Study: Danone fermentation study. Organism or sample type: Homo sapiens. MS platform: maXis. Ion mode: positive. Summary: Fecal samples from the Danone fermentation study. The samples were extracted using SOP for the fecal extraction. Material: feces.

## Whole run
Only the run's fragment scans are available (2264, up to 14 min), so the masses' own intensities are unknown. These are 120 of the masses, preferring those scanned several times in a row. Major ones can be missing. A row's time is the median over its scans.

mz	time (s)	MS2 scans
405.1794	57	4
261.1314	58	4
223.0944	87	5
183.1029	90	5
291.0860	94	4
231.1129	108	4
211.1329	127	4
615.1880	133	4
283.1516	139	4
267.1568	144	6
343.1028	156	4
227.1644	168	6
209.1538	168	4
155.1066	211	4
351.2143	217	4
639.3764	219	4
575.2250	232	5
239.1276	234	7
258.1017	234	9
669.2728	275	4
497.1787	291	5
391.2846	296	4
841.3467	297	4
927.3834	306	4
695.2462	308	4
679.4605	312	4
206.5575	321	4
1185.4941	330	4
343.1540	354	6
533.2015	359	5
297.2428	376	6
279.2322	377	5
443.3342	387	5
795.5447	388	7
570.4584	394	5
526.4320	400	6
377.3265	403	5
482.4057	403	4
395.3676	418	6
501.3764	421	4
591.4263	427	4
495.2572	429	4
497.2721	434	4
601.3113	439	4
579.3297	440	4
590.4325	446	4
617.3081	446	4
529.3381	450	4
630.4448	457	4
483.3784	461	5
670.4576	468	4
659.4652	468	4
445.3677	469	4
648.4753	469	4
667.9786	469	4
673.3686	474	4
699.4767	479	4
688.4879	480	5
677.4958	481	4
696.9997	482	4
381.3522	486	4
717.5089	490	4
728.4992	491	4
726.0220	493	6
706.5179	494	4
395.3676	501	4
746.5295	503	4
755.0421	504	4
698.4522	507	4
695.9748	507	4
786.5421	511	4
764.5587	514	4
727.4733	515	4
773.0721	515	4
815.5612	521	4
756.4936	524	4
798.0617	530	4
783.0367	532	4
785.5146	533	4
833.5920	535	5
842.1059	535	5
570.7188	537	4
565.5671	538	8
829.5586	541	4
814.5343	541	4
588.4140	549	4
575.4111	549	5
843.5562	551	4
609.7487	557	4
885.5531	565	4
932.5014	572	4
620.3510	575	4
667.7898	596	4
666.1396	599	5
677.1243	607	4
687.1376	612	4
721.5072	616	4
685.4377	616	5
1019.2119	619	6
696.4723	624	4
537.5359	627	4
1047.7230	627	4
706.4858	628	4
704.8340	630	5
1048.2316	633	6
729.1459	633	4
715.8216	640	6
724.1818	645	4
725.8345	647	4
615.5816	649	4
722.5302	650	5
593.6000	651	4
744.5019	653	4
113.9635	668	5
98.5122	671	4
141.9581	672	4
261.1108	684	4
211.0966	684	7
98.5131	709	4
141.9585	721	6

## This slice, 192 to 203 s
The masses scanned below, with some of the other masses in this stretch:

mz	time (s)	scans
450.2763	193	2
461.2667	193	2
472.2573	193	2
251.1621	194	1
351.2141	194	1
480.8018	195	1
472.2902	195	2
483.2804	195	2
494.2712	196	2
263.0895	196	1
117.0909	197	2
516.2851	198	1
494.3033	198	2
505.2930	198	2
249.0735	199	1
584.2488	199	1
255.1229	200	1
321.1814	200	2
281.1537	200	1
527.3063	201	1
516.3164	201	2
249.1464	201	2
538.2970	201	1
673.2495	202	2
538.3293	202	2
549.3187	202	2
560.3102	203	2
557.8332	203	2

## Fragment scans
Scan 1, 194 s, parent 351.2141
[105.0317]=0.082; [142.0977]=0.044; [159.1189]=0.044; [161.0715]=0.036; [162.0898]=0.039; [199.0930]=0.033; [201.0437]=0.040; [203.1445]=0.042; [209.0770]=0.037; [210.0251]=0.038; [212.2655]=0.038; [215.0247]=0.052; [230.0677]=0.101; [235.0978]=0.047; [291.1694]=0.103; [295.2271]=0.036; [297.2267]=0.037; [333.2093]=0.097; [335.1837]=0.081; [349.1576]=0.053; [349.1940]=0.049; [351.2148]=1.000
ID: Ion formula probably C20H31O5+. A better scan would help confirm this.

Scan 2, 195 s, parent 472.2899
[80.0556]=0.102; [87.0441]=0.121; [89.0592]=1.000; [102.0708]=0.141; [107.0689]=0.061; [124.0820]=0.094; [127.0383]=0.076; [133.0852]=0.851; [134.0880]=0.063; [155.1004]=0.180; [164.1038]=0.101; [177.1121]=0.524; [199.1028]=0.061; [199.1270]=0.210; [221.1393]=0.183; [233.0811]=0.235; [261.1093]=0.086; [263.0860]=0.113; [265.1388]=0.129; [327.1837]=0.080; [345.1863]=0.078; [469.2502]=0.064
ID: The ion is C24H42NO8+. A better scan would help confirm this.
Peaks: 87.0441: C4H7O2+; 89.0592: C4H9O2+; 127.0383: C6H7O3+; 133.0852: C6H13O3+; 177.1121: C8H17O4+; 221.1393: C10H21O5+; 233.0811: C13H13O4+

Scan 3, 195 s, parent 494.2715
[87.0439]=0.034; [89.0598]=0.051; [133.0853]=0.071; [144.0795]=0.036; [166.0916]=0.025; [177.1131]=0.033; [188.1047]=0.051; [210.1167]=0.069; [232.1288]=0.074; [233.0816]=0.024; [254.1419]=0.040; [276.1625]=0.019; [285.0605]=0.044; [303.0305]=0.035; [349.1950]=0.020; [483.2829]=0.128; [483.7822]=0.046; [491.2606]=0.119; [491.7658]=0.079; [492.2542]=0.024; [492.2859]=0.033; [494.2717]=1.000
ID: Ion formula probably C24H41NNaO8+. This ion alone may not settle the call.

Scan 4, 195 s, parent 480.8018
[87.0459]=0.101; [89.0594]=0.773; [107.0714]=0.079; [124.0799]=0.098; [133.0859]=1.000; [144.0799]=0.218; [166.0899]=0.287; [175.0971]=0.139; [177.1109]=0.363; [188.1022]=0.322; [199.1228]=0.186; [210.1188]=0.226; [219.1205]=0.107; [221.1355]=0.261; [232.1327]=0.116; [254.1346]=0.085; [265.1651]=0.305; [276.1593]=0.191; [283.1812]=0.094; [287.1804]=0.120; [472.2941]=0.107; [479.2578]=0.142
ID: Low-mass fragments fit 144.0799 C10H10N+, 133.0859 C6H13O3+, 89.0594 C4H9O2+. Possible markers: 133.0859 (polyethylene glycol unit), 89.0594 (polyethylene glycol unit). No confident formula. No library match.

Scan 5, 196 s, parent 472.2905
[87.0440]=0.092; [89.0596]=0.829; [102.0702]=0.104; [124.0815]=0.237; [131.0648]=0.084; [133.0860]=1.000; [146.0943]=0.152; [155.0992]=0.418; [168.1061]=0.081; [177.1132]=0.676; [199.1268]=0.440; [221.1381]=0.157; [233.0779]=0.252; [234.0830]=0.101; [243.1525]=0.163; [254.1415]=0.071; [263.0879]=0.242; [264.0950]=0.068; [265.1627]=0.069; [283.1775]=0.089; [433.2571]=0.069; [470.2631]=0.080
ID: The ion is C24H42NO8+. A better scan would help confirm this.

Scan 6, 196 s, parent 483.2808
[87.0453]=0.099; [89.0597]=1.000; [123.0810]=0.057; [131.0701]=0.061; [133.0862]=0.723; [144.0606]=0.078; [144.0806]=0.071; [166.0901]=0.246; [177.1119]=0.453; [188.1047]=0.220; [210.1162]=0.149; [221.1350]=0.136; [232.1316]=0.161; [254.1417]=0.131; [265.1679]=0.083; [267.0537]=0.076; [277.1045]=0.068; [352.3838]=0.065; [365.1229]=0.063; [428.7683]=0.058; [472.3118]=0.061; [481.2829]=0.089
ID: Low-mass fragments fit 144.0806 C10H10N+, 133.0862 C6H13O3+, 123.0810 C8H11O+, 89.0597 C4H9O2+. Possible markers: 133.0862 (polyethylene glycol unit), 89.0597 (polyethylene glycol unit). No confident formula. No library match.

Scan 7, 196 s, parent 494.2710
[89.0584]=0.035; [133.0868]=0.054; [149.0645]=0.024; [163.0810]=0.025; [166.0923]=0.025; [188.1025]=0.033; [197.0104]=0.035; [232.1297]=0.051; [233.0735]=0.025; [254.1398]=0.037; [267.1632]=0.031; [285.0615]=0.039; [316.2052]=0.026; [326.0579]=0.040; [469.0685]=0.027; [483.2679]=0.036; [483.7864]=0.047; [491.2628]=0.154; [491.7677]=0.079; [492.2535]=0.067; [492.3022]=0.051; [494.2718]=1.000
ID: Ion formula probably C24H41NNaO8+. This ion alone may not settle the call.

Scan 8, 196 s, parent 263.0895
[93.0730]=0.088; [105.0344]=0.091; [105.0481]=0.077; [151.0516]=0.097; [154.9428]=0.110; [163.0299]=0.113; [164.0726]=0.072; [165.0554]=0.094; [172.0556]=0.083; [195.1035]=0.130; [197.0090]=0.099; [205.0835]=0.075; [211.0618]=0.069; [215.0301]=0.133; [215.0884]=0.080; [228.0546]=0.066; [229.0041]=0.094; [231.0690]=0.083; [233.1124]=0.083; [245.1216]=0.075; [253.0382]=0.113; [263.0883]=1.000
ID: Ion formula probably C12H16NaO5+. A better scan would help confirm this.

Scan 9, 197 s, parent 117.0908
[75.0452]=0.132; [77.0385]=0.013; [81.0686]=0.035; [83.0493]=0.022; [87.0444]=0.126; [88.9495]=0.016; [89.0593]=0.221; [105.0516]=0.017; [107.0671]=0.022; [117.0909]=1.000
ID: C6H13O2+; most likely C6H12O2 as [M+H]+. No structure assigned. A better scan would help confirm this.
Peaks: 83.0493: C5H7O+; 87.0444: C4H7O2+ loss of C2H6; 89.0593: C4H9O2+ loss of C2H4; 117.0909: C6H13O2+ precursor
Chance of each structure for C6H12O2 [M+H]+: Butyl acetate, CCCCOC(C)=O (0.34); ethyl butanoate, CCCC(=O)OCC (0.17); Ethyl isobutyrate, CCOC(=O)C(C)C (0.09); not listed (0.40)

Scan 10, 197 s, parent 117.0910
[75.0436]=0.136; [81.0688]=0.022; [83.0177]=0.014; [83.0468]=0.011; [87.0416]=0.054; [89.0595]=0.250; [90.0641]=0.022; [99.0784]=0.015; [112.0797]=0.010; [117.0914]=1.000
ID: C6H13O2+; most likely C6H12O2 as [M+H]+. No structure assigned. A better scan would help confirm this.
Peaks: 75.0436: C3H7O2+ loss of C3H6; 81.0688: C6H9+ loss of 2 H2O; 89.0595: C4H9O2+ loss of C2H4; 117.0914: C6H13O2+ precursor
Chance of each structure for C6H12O2 [M+H]+: hexanoate, CCCCCC(=O)O (0.25); 2-Methylvaleric Acid, CCCC(C)C(=O)O (0.09); CCC(C)CC(=O)O (0.06); 2-ethylbutyric acid, CCC(CC)C(=O)O (0.05); 4-Methylvaleric acid, CC(C)CCC(=O)O (0.05); not listed (0.50)

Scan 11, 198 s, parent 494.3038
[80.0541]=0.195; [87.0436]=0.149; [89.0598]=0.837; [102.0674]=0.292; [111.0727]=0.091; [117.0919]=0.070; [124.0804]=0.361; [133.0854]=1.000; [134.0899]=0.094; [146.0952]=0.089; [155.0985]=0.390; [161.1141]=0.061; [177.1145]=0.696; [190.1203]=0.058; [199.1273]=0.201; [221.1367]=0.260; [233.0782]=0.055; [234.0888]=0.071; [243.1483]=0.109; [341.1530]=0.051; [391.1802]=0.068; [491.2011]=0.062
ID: Low-mass fragments fit 89.0598 C4H9O2+, 87.0436 C4H7O2+. Possible markers: 89.0598 (polyethylene glycol unit). No confident formula. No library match.

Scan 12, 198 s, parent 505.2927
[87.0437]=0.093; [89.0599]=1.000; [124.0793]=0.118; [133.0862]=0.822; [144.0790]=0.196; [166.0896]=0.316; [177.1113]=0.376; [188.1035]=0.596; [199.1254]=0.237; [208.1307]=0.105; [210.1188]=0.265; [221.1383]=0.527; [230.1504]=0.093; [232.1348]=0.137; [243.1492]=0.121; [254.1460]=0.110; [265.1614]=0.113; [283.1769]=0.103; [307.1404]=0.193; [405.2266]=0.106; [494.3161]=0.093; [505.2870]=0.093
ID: Low-mass fragments fit 133.0862 C6H13O3+, 89.0599 C4H9O2+, 87.0437 C4H7O2+. Possible markers: 133.0862 (polyethylene glycol unit), 89.0599 (polyethylene glycol unit). No confident formula. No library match.

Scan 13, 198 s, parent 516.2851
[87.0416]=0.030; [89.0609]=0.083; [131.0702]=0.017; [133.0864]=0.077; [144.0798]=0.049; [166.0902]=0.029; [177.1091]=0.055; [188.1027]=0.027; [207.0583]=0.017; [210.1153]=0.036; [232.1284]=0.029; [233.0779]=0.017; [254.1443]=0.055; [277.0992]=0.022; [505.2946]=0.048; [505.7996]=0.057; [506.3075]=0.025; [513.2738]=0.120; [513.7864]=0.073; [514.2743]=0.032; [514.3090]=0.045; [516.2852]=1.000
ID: Low-mass fragments fit 144.0798 C10H10N+, 133.0864 C6H13O3+, 131.0702 C6H11O3+. Possible markers: 133.0864 (polyethylene glycol unit). No confident formula. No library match.

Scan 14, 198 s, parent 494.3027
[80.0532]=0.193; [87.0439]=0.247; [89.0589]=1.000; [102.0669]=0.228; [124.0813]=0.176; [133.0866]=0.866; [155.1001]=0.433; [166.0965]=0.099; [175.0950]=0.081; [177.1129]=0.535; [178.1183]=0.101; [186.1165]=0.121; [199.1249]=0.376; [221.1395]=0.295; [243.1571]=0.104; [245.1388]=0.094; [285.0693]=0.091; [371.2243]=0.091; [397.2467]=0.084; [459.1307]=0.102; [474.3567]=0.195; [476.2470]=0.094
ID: Low-mass fragments fit 166.0965 C8H12N3O+, 133.0866 C6H13O3+, 89.0589 C4H9O2+, 87.0439 C4H7O2+. Possible markers: 133.0866 (polyethylene glycol unit), 89.0589 (polyethylene glycol unit). No confident formula. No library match.

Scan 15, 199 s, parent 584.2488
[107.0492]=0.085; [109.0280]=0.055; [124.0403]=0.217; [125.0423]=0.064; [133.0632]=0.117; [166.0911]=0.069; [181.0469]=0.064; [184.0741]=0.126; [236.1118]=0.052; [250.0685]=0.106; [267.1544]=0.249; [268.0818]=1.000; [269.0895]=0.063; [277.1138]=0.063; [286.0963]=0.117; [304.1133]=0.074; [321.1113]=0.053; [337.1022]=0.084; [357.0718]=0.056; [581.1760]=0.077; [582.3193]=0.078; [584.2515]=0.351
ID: Ion formula probably C30H35N5NaO6+.
Peaks: 107.0492: C7H7O+; 109.0280: C6H5O2+; 133.0632: C7H7N3+•; 181.0469: C7H10NaO4+; 267.1544: C10H23N2O6+; 269.0895: C13H14N2NaO3+; 277.1138: C9H17N4O6+; 357.0718: C20H14NaO5+; 584.2515: C30H35N5NaO6+ precursor

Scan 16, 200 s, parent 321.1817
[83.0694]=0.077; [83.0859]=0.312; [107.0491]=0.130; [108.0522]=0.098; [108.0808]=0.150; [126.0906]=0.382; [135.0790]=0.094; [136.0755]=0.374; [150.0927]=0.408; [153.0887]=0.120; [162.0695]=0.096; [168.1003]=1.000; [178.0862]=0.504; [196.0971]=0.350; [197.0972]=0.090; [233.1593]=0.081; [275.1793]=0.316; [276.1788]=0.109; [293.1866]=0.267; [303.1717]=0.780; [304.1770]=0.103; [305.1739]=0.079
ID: Neutral losses: H2O to 303.1717, CO to 293.1866. Low-mass fragments fit 108.0808 C7H10N+, 107.0491 C7H7O+, 83.0859 C6H11+. No confident formula. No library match.

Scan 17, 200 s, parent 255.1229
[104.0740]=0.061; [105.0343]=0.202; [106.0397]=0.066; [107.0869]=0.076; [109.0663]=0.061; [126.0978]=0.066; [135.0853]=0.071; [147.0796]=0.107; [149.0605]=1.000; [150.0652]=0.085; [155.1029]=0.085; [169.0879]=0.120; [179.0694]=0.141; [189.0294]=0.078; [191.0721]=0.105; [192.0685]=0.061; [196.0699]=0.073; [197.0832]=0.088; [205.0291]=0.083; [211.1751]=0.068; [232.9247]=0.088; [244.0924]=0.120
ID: Ion formula probably C13H19O5+. A better scan would help confirm this.

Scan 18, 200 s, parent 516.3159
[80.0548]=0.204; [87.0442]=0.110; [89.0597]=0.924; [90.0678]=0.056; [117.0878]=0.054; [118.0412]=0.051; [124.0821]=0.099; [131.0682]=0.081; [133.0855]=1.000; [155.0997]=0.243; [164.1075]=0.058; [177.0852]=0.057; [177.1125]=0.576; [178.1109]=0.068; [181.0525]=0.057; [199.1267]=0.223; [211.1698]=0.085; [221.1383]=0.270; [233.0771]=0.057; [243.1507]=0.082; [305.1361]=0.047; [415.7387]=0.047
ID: Ion formula probably C26H46NO9+. A better scan would help confirm this.
Peaks: 87.0442: C4H7O2+; 89.0597: C4H9O2+; 133.0855: C6H13O3+; 164.1075: C10H14NO+; 177.1125: C8H17O4+; 211.1698: C13H23O2+; 221.1383: C10H21O5+

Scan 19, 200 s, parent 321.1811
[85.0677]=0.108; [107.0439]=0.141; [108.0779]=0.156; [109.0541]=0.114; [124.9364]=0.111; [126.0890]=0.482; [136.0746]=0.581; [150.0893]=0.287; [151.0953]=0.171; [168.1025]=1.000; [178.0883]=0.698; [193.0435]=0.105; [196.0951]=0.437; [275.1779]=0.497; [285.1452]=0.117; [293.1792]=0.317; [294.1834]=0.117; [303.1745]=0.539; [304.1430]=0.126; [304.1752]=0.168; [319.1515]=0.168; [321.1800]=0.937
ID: The ion is C17H25N2O4+. A better scan would help confirm this.

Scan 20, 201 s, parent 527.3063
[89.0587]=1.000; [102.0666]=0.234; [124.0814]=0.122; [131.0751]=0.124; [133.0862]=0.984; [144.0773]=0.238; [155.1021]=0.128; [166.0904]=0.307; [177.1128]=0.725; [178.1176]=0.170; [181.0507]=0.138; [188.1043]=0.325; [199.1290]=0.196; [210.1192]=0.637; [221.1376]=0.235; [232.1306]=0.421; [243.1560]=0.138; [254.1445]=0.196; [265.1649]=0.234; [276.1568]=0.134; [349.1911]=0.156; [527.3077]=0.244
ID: Ion formula probably C24H47O12+. A better scan would help confirm this.
Peaks: 89.0587: C4H9O2+; 133.0862: C6H13O3+; 177.1128: C8H17O4+; 221.1376: C10H21O5+; 265.1649: C12H25O6+

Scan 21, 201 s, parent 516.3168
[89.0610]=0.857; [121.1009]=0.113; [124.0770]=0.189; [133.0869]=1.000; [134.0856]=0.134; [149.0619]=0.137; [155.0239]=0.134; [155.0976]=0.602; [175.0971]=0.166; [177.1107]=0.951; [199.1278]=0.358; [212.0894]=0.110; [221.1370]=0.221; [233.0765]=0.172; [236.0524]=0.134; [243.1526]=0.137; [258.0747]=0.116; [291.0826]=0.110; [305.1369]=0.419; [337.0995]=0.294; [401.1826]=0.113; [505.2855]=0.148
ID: Ion formula probably C26H46NO9+. A better scan would help confirm this.

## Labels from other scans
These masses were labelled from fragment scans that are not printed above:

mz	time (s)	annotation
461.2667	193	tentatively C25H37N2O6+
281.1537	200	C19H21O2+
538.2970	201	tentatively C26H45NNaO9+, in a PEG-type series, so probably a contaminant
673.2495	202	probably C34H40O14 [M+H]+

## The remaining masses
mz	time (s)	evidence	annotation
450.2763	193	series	probably a PEG-type polymer or detergent, in a series 44.026 Da apart in neutral mass
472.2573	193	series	probably a PEG-type polymer or detergent, in a series 44.026 Da apart in neutral mass
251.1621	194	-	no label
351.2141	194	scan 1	tentatively C20H31O5+
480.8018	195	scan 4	no label
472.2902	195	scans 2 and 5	probably C24H42NO8+, in a PEG-type series, so probably a contaminant
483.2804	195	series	probably a PEG-type polymer or detergent, in a series 44.026 Da apart in neutral mass
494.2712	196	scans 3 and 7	tentatively C24H41NNaO8+, in a PEG-type series, so probably a contaminant
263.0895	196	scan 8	tentatively C12H16NaO5+
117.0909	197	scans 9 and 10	probably C6H12O2 [M+H]+
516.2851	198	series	probably a PEG-type polymer or detergent, in a series 44.026 Da apart in neutral mass
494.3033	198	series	probably a PEG-type polymer or detergent, in a series 44.026 Da apart in neutral mass
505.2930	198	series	probably a PEG-type polymer or detergent, in a series 44.026 Da apart in neutral mass
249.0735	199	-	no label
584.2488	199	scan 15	tentatively C30H35N5NaO6+
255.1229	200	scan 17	tentatively C13H19O5+
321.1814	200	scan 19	probably C17H25N2O4+
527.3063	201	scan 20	tentatively C24H47O12+, in a PEG-type series, so probably a contaminant
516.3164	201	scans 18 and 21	tentatively C26H46NO9+, in a PEG-type series, so probably a contaminant
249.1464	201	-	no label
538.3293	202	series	probably a PEG-type polymer or detergent, in a series 44.026 Da apart in neutral mass
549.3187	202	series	probably a PEG-type polymer or detergent, in a series 44.026 Da apart in neutral mass
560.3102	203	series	probably a PEG-type polymer or detergent, in a series 44.026 Da apart in neutral mass
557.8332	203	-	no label